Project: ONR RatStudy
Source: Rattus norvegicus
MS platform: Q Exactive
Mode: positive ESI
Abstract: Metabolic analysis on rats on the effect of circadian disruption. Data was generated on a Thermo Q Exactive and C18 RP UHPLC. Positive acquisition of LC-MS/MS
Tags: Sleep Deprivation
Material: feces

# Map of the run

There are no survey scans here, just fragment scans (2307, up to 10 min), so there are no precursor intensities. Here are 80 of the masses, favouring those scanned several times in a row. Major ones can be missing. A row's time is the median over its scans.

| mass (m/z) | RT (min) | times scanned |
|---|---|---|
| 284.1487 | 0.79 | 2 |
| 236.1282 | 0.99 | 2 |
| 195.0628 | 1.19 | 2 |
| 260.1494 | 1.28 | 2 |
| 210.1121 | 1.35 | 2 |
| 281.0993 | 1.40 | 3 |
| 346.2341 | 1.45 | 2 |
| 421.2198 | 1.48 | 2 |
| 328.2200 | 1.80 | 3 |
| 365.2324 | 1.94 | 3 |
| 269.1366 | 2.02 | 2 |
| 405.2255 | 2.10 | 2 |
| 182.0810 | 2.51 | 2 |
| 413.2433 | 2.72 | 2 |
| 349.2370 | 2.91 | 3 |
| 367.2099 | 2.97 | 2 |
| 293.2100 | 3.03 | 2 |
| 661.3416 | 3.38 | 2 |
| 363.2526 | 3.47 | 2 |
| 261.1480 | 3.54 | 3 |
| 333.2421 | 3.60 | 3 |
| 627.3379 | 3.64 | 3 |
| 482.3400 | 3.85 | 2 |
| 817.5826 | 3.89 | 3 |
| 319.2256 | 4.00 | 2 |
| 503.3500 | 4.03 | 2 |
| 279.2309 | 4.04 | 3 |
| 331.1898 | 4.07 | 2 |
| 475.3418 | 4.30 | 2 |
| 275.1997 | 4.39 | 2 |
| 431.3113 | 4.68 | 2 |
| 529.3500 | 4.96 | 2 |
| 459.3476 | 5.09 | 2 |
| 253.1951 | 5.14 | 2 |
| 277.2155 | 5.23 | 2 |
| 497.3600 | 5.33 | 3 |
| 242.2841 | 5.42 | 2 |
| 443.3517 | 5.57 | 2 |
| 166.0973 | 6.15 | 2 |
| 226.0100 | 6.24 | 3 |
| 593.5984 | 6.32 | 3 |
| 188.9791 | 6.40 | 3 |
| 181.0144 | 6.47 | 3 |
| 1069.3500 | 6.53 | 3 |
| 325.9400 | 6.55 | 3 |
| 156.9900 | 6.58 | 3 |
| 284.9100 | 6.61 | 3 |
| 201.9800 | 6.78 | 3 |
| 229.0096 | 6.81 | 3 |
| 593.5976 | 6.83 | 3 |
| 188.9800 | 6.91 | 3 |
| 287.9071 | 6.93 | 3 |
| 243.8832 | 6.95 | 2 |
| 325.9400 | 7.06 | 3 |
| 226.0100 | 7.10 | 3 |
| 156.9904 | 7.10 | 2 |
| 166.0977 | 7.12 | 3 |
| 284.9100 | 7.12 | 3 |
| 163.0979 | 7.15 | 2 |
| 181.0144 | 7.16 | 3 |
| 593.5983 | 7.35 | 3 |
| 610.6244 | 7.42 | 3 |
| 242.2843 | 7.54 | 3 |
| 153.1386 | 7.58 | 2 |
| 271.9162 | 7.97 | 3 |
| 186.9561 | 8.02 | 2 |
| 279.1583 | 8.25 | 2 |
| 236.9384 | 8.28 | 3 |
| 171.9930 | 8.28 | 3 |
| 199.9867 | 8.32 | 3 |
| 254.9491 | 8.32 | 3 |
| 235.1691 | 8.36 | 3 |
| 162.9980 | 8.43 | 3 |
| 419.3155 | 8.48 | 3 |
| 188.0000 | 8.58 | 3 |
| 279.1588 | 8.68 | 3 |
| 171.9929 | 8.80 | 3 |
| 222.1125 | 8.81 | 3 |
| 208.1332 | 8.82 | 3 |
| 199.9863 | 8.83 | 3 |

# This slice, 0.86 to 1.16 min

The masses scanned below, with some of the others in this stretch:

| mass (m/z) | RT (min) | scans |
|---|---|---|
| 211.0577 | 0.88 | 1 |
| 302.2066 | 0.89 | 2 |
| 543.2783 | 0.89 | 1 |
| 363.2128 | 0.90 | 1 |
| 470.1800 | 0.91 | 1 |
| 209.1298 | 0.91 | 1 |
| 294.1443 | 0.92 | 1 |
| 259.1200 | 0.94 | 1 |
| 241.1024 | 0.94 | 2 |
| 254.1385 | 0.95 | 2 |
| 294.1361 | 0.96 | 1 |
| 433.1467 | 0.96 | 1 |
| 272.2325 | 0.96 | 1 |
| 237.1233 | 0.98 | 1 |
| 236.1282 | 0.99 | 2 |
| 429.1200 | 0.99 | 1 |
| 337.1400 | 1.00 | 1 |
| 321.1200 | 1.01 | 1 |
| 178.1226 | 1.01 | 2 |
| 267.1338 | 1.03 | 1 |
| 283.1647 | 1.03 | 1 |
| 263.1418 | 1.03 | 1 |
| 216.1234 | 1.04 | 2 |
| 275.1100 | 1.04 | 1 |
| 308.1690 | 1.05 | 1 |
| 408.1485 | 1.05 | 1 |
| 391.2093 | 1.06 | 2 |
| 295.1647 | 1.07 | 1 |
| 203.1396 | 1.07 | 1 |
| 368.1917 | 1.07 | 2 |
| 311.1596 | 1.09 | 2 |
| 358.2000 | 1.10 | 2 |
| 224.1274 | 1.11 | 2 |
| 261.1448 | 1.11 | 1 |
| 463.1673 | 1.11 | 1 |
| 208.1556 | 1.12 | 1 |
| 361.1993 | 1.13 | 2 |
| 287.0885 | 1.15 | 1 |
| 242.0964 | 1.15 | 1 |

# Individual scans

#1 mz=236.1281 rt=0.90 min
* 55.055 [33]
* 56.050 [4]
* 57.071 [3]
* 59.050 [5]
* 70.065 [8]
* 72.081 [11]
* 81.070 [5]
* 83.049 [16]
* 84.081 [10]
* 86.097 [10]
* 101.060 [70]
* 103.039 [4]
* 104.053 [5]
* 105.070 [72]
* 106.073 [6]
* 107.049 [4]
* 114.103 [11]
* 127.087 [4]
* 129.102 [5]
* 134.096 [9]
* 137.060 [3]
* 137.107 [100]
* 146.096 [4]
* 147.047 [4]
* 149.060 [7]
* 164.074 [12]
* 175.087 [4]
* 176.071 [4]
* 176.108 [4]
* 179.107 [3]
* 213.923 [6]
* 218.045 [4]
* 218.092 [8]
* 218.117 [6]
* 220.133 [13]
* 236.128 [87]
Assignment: Tentative composition C13H18NO3+.
Peak assignments: 236.128 = C13H18NO3+ (precursor) | 218.117 = C13H16NO2+ | 176.108 = C11H14NO+ | 176.071 = C10H10NO2+ | 149.060 = C9H9O2+ | 134.096 = C9H12N+ | 107.049 = C7H7O+ | 105.070 = C8H9+ | 103.039 = C4H7O3+ | 101.060 = C5H9O2+ | 86.097 = C5H12N+ | 84.081 = C5H10N+ | 83.049 = C5H7O+ | 81.070 = C6H9+ | 72.081 = C4H10N+ | 70.065 = C4H8N+ | 59.050 = C3H7O+ | 55.055 = C4H7+

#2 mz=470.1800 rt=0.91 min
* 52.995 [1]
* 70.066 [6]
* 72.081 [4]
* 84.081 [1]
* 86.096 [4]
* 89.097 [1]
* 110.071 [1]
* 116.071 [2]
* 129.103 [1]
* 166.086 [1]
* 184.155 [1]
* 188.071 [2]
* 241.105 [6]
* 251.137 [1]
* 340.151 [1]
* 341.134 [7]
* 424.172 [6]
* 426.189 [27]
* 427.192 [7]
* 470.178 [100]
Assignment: Mass differences fit CO2 to 426.189, CH2O2 to 424.172. Fragments with one fitting formula: 116.071 C5H10NO2+, 86.096 C5H12N+, 72.081 C4H10N+, 70.066 C4H8N+. Commonly read as 70.066 (proline immonium), though other structures fit.

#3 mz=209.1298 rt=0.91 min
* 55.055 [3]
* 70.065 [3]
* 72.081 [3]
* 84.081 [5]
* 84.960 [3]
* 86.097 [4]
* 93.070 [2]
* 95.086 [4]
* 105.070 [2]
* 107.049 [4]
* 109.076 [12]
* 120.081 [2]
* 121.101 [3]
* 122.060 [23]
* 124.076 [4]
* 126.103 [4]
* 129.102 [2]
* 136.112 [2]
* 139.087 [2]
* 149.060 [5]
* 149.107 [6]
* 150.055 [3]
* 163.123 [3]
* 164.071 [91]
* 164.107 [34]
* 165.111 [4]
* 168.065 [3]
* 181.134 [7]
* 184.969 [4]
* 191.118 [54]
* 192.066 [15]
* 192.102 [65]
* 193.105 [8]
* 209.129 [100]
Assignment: Tentative composition C11H17N2O2+. This scan alone may not settle the call.
Peak assignments: 209.129 = C11H17N2O2+ (precursor) | 192.102 = C11H14NO2+ | 191.118 = C11H15N2O+ | 181.134 = C10H17N2O+ | 164.107 = C10H14NO+ | 164.071 = C9H10NO2+ | 149.107 = C9H13N2+ | 149.060 = C9H9O2+ | 124.076 = C7H10NO+ | 122.060 = C7H8NO+ | 109.076 = C6H9N2+ | 95.086 = C7H11+ | 86.097 = C5H12N+ | 84.081 = C5H10N+

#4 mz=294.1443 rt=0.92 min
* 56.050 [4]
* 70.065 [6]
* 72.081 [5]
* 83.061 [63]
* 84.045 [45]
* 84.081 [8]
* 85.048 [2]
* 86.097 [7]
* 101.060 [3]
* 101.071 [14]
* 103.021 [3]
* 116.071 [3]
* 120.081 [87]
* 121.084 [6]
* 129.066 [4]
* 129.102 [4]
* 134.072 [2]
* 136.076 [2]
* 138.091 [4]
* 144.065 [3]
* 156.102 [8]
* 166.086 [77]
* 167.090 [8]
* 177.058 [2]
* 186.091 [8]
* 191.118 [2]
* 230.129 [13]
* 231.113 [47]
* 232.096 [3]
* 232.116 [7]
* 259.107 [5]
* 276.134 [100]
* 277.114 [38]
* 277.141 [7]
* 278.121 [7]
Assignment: Tentatively Gln-Phe, NC(=O)CCC(N)C(=O)NC(Cc1ccccc1)C(=O)O or a related isomer (C14H19N3O4, [M+H]+). Likely class: Carboxylic acids and derivatives.
Peak assignments: 276.134 = C14H18N3O3+ | 259.107 = C14H15N2O3+ | 231.113 = C13H15N2O2+ | 230.129 = C13H16N3O+ | 186.091 = C12H12NO+ | 166.086 = C9H12NO2+ | 156.102 = C8H14NO2+ | 129.102 = C6H13N2O+ | 120.081 = C8H10N+ | 101.071 = C4H9N2O+ | 86.097 = C5H12N+ | 84.081 = C5H10N+ | 84.045 = C4H6NO+ | 83.061 = C4H7N2+ | 72.081 = C4H10N+ | 70.065 = C4H8N+

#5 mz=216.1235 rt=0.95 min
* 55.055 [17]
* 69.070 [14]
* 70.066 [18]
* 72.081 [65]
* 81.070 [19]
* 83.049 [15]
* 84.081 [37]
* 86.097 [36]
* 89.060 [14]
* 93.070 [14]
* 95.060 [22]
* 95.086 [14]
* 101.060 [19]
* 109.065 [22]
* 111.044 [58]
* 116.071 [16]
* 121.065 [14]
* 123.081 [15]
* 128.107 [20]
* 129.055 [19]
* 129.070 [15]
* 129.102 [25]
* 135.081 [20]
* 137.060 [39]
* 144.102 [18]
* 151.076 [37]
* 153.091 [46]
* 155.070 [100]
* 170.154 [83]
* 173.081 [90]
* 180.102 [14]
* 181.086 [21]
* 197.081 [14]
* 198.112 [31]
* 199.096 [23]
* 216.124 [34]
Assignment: Ion C10H18NO4+, likely [M+H]+ of C10H17NO4; structure open.
Peak assignments: 216.124 = C10H18NO4+ (precursor) | 199.096 = C10H15O4+ | 198.112 = C10H16NO3+ | 181.086 = C10H13O3+ | 180.102 = C10H14NO2+ | 173.081 = C8H13O4+ | 155.070 = C8H11O3+ | 153.091 = C9H13O2+ | 151.076 = C9H11O2+ | 144.102 = C7H14NO2+ | 137.060 = C8H9O2+ | 135.081 = C9H11O+ | 129.055 = C6H9O3+ | 128.107 = C7H14NO+ | 123.081 = C8H11O+ | 121.065 = C8H9O+ | 116.071 = C5H10NO2+ | 111.044 = C6H7O2+ | 109.065 = C7H9O+ | 101.060 = C5H9O2+ | 95.086 = C7H11+ | 93.070 = C7H9+ | 89.060 = C4H9O2+ | 86.097 = C5H12N+ | 84.081 = C5H10N+ | 83.049 = C5H7O+ | 81.070 = C6H9+ | 72.081 = C4H10N+ | 70.066 = C4H8N+ | 69.070 = C5H9+ | 55.055 = C4H7+

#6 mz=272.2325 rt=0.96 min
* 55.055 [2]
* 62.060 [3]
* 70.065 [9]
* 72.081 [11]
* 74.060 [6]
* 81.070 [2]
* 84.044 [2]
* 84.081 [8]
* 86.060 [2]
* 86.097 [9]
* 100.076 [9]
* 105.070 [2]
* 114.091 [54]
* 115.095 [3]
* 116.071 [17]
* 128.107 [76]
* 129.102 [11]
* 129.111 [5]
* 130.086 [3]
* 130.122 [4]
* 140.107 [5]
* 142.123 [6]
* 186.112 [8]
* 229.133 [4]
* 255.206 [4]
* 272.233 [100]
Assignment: Ion formula C14H30N3O2+; adduct and structure open.
Peak assignments: 272.233 = C14H30N3O2+ (precursor) | 255.206 = C14H27N2O2+ | 142.123 = C8H16NO+ | 140.107 = C8H14NO+ | 130.122 = C7H16NO+ | 129.102 = C6H13N2O+ | 128.107 = C7H14NO+ | 116.071 = C5H10NO2+ | 114.091 = C6H12NO+ | 100.076 = C5H10NO+ | 86.097 = C5H12N+ | 84.081 = C5H10N+ | 74.060 = C3H8NO+ | 72.081 = C4H10N+ | 70.065 = C4H8N+

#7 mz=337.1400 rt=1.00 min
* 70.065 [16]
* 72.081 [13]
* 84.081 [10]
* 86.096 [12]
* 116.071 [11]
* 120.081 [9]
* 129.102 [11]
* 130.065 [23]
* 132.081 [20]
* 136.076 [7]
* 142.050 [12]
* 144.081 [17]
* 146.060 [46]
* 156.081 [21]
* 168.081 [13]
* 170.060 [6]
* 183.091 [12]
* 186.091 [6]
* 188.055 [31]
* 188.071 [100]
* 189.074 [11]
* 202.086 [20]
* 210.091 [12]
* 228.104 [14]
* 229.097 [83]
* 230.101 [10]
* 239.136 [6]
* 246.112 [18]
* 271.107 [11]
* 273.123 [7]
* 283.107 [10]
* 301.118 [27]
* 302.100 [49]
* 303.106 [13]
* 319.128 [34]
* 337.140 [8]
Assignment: Ion C16H21N2O6+, likely [M+H]+ of C16H20N2O6; structure open.
Peak assignments: 337.140 = C16H21N2O6+ (precursor) | 319.128 = C16H19N2O5+ | 302.100 = C16H16NO5+ | 301.118 = C16H17N2O4+ | 283.107 = C16H15N2O3+ | 273.123 = C15H17N2O3+ | 271.107 = C15H15N2O3+ | 246.112 = C14H16NO3+ | 229.097 = C13H13N2O2+ | 210.091 = C14H12NO+ | 202.086 = C12H12NO2+ | 188.071 = C11H10NO2+ | 188.055 = C7H10NO5+ | 186.091 = C12H12NO+ | 183.091 = C12H11N2+ | 170.060 = C11H8NO+ | 168.081 = C12H10N+ | 156.081 = C11H10N+ | 146.060 = C9H8NO+ | 144.081 = C10H10N+ | 142.050 = C6H8NO3+ | 136.076 = C8H10NO+ | 132.081 = C9H10N+ | 130.065 = C9H8N+ | 129.102 = C6H13N2O+ | 120.081 = C8H10N+ | 116.071 = C5H10NO2+ | 86.096 = C5H12N+ | 84.081 = C5H10N+ | 72.081 = C4H10N+ | 70.065 = C4H8N+

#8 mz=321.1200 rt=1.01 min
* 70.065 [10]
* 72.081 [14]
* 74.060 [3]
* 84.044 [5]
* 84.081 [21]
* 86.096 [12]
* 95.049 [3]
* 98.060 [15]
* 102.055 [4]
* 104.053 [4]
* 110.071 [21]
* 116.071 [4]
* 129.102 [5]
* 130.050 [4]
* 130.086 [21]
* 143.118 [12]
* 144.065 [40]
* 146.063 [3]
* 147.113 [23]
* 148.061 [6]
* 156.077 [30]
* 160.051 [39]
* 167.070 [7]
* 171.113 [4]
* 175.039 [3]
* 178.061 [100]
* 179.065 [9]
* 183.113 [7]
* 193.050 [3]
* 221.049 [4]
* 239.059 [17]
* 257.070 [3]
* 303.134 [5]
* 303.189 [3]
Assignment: Formula candidates: C14H17N4O5+ 0.13. Fragments with one fitting formula: 144.065 C6H10NO3+, 86.096 C5H12N+, 84.081 C5H10N+, 84.044 C4H6NO+, 72.081 C4H10N+, 70.065 C4H8N+. Commonly read as 84.081 (lysine or pipecolate immonium), though other structures fit.

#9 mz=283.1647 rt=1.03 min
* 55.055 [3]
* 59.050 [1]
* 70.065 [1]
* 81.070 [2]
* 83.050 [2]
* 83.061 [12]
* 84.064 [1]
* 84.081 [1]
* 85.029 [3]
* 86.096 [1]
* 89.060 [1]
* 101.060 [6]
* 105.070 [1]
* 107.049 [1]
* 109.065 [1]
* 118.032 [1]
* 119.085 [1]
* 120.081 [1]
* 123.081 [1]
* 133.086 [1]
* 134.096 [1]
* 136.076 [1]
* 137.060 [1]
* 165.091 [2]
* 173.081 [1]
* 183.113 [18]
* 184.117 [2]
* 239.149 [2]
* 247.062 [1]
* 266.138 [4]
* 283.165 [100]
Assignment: Tentative composition C14H23N2O4+.
Possible structures for C14H23N2O4 [M]+ (probability): Cc1n(CCCCC(=O)O)cc[n+]1CCCCC(=O)O (in silico) (0.16) | something else (0.84)
Peak assignments: 283.165 = C14H23N2O4+ (precursor) | 266.138 = C14H20NO4+ | 183.113 = C9H15N2O2+ | 173.081 = C8H13O4+ | 165.091 = C10H13O2+ | 137.060 = C8H9O2+ | 136.076 = C8H10NO+ | 134.096 = C9H12N+ | 123.081 = C8H11O+ | 109.065 = C7H9O+ | 105.070 = C8H9+ | 101.060 = C5H9O2+ | 86.096 = C5H12N+ | 85.029 = C4H5O2+ | 83.061 = C4H7N2+ | 83.050 = C5H7O+ | 81.070 = C6H9+ | 70.065 = C4H8N+ | 59.050 = C3H7O+ | 55.055 = C4H7+

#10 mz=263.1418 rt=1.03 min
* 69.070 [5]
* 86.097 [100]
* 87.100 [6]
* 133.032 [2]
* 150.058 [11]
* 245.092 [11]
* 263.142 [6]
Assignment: [M+H]+ of H-Ile-Met-OH (C11H22N2O3S); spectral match. CCC(C)C(N)C(=O)NC(CCSC)C(=O)O Stereochemistry is not determined.
Peak assignments: 263.142 = C11H23N2O3S+ (precursor) | 150.058 = C5H12NO2S+ | 133.032 = C5H9O2S+ | 86.097 = C5H12N+ | 69.070 = C5H9+

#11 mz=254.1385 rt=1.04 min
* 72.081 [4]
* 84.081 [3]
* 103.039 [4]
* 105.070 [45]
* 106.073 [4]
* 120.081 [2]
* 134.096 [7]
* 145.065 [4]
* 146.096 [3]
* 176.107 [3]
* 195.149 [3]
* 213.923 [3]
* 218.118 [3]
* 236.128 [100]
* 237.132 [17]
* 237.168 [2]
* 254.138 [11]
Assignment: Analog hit: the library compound | OCC(O)C(O)C(O)CNCCc1ccccc1 | [M+H]+ | delta -2.0157 | -H2. Likely C13H19NO4, observed as [M+H]+. The scaffold is a hypothesis.
Peak assignments: 254.138 = C13H20NO4+ (precursor) | 236.128 = C13H18NO3+ | 218.118 = C13H16NO2+ | 146.096 = C10H12N+ | 134.096 = C9H12N+ | 120.081 = C8H10N+ | 105.070 = C8H9+

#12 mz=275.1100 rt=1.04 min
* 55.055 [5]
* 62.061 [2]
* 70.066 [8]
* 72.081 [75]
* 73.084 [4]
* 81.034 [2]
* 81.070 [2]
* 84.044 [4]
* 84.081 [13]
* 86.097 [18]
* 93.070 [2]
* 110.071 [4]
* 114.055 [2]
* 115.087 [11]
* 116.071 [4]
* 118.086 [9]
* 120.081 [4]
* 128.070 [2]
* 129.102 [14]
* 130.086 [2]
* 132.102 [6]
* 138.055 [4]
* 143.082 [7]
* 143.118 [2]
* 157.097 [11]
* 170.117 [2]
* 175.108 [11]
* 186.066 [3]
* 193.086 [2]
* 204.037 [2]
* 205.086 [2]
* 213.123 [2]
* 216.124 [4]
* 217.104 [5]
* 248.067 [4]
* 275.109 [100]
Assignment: Formula candidates: C8H15N6O5+ 0.14. Fragments with one fitting formula: 120.081 C8H10N+, 118.086 C5H12NO2+, 115.087 C5H11N2O+, 86.097 C5H12N+, 84.081 C5H10N+, 72.081 C4H10N+, 70.066 C4H8N+, 55.055 C4H7+. Commonly read as 86.097 (leucine or isoleucine immonium), 84.081 (lysine or pipecolate immonium), though other structures fit.

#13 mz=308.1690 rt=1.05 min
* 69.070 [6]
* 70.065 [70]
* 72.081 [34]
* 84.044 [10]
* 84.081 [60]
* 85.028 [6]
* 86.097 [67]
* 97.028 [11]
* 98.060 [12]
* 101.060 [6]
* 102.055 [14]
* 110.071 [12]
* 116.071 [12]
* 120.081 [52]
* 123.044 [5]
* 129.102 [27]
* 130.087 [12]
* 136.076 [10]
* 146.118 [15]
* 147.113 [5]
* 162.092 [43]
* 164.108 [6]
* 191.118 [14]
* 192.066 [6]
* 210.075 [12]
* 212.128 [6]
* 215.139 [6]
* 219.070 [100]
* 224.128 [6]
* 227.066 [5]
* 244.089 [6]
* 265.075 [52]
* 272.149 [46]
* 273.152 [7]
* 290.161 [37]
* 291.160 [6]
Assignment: Mass differences fit 2 H2O to 272.149, C6H10O5 to 146.118. Fragments with one fitting formula: 120.081 C8H10N+, 116.071 C5H10NO2+, 102.055 C4H8NO2+, 86.097 C5H12N+, 85.028 C4H5O2+, 84.081 C5H10N+, 84.044 C4H6NO+, 72.081 C4H10N+, 70.065 C4H8N+, 69.070 C5H9+. Commonly read as 120.081 (phenylalanine immonium), 86.097 (leucine or isoleucine immonium), 84.081 (lysine or pipecolate immonium), though other structures fit.

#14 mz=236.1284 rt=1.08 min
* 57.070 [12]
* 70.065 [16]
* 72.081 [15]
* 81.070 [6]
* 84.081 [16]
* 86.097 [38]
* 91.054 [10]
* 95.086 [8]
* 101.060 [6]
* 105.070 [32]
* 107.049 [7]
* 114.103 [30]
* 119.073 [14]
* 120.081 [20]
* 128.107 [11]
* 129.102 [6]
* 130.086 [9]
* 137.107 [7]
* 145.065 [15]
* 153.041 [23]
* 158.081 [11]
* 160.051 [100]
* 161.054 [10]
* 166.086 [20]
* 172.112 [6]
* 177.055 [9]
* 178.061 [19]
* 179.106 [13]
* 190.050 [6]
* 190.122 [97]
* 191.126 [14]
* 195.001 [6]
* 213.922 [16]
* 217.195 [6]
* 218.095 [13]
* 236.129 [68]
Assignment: Tentative composition C13H18NO3+.
Peak assignments: 236.129 = C13H18NO3+ (precursor) | 218.095 = C13H14O3+• | 190.122 = C12H16NO+ | 179.106 = C11H15O2+ | 178.061 = C10H10O3+• | 177.055 = C10H9O3+ | 172.112 = C12H14N+ | 166.086 = C9H12NO2+ | 160.051 = C10H8O2+• | 158.081 = C7H12NO3+ | 145.065 = C10H9O+ | 130.086 = C6H12NO2+ | 128.107 = C7H14NO+ | 120.081 = C8H10N+ | 119.073 = C8H9N+• | 107.049 = C7H7O+ | 105.070 = C8H9+ | 101.060 = C5H9O2+ | 95.086 = C7H11+ | 91.054 = C7H7+ | 86.097 = C5H12N+ | 84.081 = C5H10N+ | 81.070 = C6H9+ | 72.081 = C4H10N+ | 70.065 = C4H8N+ | 57.070 = C4H9+

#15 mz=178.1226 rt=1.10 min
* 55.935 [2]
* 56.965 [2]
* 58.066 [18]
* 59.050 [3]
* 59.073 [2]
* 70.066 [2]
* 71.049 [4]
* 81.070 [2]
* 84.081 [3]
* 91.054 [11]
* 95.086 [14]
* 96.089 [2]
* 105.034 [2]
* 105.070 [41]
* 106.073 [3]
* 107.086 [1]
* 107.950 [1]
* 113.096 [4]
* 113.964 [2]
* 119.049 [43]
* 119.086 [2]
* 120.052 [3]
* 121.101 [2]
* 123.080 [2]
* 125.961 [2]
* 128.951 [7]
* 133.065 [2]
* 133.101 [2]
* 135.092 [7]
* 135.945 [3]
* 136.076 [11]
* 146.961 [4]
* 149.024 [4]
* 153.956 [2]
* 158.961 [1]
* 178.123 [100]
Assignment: Ion C11H16NO+, likely [M+H]+ of C11H15NO; structure open.
Possible structures for C11H15NO [M+H]+ (probability): Metamfepramone, CC(C(=O)c1ccccc1)N(C)C (0.07) | 6-propan-2-yl-1,3,3a,7a-tetrahydroindol-2-one, CC(C)C1=CC2NC(=O)CC2C=C1 (0.05) | something else (0.88)
Peak assignments: 178.123 = C11H16NO+ (precursor) | 136.076 = C8H10NO+ | 133.065 = C9H9O+ | 119.086 = C9H11+ | 119.049 = C8H7O+ | 113.096 = C7H13O+ | 105.070 = C8H9+ | 105.034 = C7H5O+ | 95.086 = C7H11+ | 91.054 = C7H7+ | 84.081 = C5H10N+ | 81.070 = C6H9+ | 71.049 = C4H7O+ | 70.066 = C4H8N+ | 59.050 = C3H7O+ | 58.066 = C3H8N+

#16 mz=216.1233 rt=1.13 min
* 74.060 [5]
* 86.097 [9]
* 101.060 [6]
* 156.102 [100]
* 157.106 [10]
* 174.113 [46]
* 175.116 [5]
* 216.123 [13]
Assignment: Ion C10H18NO4+, likely [M+H]+ of C10H17NO4; structure open.
Peak assignments: 216.123 = C10H18NO4+ (precursor) | 174.113 = C8H16NO3+ | 156.102 = C8H14NO2+ | 101.060 = C5H9O2+ | 86.097 = C5H12N+ | 74.060 = C3H8NO+

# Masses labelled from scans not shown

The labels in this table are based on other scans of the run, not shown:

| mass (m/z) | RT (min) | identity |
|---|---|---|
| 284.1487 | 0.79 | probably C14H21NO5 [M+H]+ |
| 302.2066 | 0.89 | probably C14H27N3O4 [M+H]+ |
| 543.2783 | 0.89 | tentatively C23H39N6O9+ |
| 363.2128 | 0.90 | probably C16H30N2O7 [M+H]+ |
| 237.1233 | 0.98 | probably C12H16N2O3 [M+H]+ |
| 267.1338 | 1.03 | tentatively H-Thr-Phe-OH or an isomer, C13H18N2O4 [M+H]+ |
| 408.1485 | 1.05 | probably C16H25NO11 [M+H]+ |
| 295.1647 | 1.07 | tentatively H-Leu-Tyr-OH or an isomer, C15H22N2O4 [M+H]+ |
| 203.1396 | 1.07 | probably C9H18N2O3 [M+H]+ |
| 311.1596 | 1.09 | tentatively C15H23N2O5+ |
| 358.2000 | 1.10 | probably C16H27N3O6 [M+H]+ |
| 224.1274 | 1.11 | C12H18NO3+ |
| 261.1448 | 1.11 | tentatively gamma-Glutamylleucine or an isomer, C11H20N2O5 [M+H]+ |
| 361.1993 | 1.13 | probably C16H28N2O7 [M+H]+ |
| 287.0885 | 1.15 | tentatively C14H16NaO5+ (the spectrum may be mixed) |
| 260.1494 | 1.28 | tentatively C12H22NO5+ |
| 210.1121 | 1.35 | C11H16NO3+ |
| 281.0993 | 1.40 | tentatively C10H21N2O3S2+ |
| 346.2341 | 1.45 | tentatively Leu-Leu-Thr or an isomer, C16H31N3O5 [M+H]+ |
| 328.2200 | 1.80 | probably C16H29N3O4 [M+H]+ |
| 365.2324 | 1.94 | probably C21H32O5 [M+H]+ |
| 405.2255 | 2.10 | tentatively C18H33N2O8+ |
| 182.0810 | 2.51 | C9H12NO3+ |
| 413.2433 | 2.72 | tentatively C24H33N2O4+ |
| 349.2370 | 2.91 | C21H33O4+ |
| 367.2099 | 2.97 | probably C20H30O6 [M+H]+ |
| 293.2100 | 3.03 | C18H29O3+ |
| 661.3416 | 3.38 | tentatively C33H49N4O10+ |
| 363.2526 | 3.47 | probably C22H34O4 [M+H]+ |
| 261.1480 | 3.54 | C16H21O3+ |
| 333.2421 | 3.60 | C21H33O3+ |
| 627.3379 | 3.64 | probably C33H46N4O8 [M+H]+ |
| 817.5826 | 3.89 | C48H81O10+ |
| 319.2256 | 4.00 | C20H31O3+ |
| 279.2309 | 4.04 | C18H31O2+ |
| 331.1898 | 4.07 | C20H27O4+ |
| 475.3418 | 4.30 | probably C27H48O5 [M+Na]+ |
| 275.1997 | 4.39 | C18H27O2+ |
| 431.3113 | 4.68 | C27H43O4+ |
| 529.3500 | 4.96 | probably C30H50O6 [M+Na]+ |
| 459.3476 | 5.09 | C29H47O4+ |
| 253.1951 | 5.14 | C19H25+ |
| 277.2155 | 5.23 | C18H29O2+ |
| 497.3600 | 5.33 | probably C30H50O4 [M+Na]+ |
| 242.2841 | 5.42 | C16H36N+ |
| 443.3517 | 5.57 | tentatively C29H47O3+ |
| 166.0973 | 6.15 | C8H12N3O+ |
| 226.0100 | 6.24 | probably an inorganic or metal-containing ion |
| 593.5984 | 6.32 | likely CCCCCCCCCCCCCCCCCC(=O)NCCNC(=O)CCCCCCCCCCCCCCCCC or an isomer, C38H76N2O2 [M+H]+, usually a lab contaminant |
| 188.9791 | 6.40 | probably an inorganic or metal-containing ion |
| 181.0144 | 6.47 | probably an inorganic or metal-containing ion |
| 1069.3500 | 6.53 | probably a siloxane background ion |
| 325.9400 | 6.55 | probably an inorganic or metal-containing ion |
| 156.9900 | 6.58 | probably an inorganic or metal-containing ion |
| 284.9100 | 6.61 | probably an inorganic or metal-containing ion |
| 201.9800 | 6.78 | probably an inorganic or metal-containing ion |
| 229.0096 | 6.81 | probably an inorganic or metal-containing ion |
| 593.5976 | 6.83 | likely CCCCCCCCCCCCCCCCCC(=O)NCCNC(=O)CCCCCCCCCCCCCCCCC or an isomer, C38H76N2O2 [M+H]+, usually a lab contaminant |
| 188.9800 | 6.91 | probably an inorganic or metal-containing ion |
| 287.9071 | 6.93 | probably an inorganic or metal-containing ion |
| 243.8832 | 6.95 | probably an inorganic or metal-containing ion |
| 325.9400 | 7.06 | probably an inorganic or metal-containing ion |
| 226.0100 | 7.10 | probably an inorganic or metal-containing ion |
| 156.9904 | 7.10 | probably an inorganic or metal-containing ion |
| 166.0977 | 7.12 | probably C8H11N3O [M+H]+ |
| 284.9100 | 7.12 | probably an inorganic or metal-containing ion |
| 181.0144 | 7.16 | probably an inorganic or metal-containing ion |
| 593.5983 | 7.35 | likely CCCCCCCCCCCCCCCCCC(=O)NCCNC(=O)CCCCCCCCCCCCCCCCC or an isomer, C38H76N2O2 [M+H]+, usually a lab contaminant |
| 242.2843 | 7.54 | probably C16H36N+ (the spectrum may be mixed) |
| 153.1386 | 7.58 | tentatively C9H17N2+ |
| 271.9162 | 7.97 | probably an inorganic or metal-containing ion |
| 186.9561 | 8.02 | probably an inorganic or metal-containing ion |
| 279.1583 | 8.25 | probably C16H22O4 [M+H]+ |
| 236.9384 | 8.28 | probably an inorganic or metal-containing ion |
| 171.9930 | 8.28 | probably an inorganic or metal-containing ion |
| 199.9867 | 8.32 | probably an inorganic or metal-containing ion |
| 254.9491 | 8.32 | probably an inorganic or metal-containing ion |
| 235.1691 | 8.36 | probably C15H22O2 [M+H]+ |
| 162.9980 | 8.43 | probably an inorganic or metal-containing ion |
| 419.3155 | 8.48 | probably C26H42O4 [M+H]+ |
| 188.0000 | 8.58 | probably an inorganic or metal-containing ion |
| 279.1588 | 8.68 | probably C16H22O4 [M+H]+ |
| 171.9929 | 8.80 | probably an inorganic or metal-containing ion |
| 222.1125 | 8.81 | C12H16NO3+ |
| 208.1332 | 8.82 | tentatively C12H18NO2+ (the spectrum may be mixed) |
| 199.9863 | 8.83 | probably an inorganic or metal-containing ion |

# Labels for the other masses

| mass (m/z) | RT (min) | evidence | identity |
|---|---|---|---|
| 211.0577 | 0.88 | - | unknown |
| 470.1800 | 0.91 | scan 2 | unknown |
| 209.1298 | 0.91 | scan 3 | tentatively C11H17N2O2+ |
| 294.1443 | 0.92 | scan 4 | tentatively Gln-Phe or an isomer, C14H19N3O4 [M+H]+ |
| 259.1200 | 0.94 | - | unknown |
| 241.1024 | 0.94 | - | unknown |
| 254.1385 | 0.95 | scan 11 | probably C13H19NO4 [M+H]+ |
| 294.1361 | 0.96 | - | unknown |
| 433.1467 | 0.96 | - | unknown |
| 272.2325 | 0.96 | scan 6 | C14H30N3O2+ |
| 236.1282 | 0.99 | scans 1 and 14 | tentatively C13H18NO3+ |
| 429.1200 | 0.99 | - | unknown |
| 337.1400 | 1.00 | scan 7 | probably C16H20N2O6 [M+H]+ |
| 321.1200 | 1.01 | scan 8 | unknown |
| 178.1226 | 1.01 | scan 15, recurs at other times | probably C11H15NO [M+H]+ (perhaps background, or a peak's tail) |
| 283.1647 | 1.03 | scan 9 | tentatively C14H23N2O4+ |
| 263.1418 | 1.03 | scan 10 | putatively H-Ile-Met-OH or an isomer, C11H22N2O3S [M+H]+ |
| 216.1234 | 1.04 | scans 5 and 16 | probably C10H17NO4 [M+H]+ |
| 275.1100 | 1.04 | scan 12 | unknown |
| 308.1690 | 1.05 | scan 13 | unknown |
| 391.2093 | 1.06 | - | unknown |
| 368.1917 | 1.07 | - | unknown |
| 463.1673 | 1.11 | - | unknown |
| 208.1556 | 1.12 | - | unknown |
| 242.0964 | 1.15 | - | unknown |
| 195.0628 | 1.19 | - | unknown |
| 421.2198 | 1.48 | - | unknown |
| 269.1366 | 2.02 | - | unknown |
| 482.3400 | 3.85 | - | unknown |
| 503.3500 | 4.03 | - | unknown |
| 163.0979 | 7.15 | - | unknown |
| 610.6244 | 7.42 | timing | probably [M+NH4]+ of the molecule that gives 593.5983 (C38H76N2O2), usually a lab contaminant |

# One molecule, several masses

- At 7.35 min, 2 masses probably come from one molecule, likely CCCCCCCCCCCCCCCCCC(=O)NCCNC(=O)CCCCCCCCCCCCCCCCC or an isomer (C38H76N2O2), usually a lab contaminant: 593.5983 [M+H]+ and 610.6244 [M+NH4]+.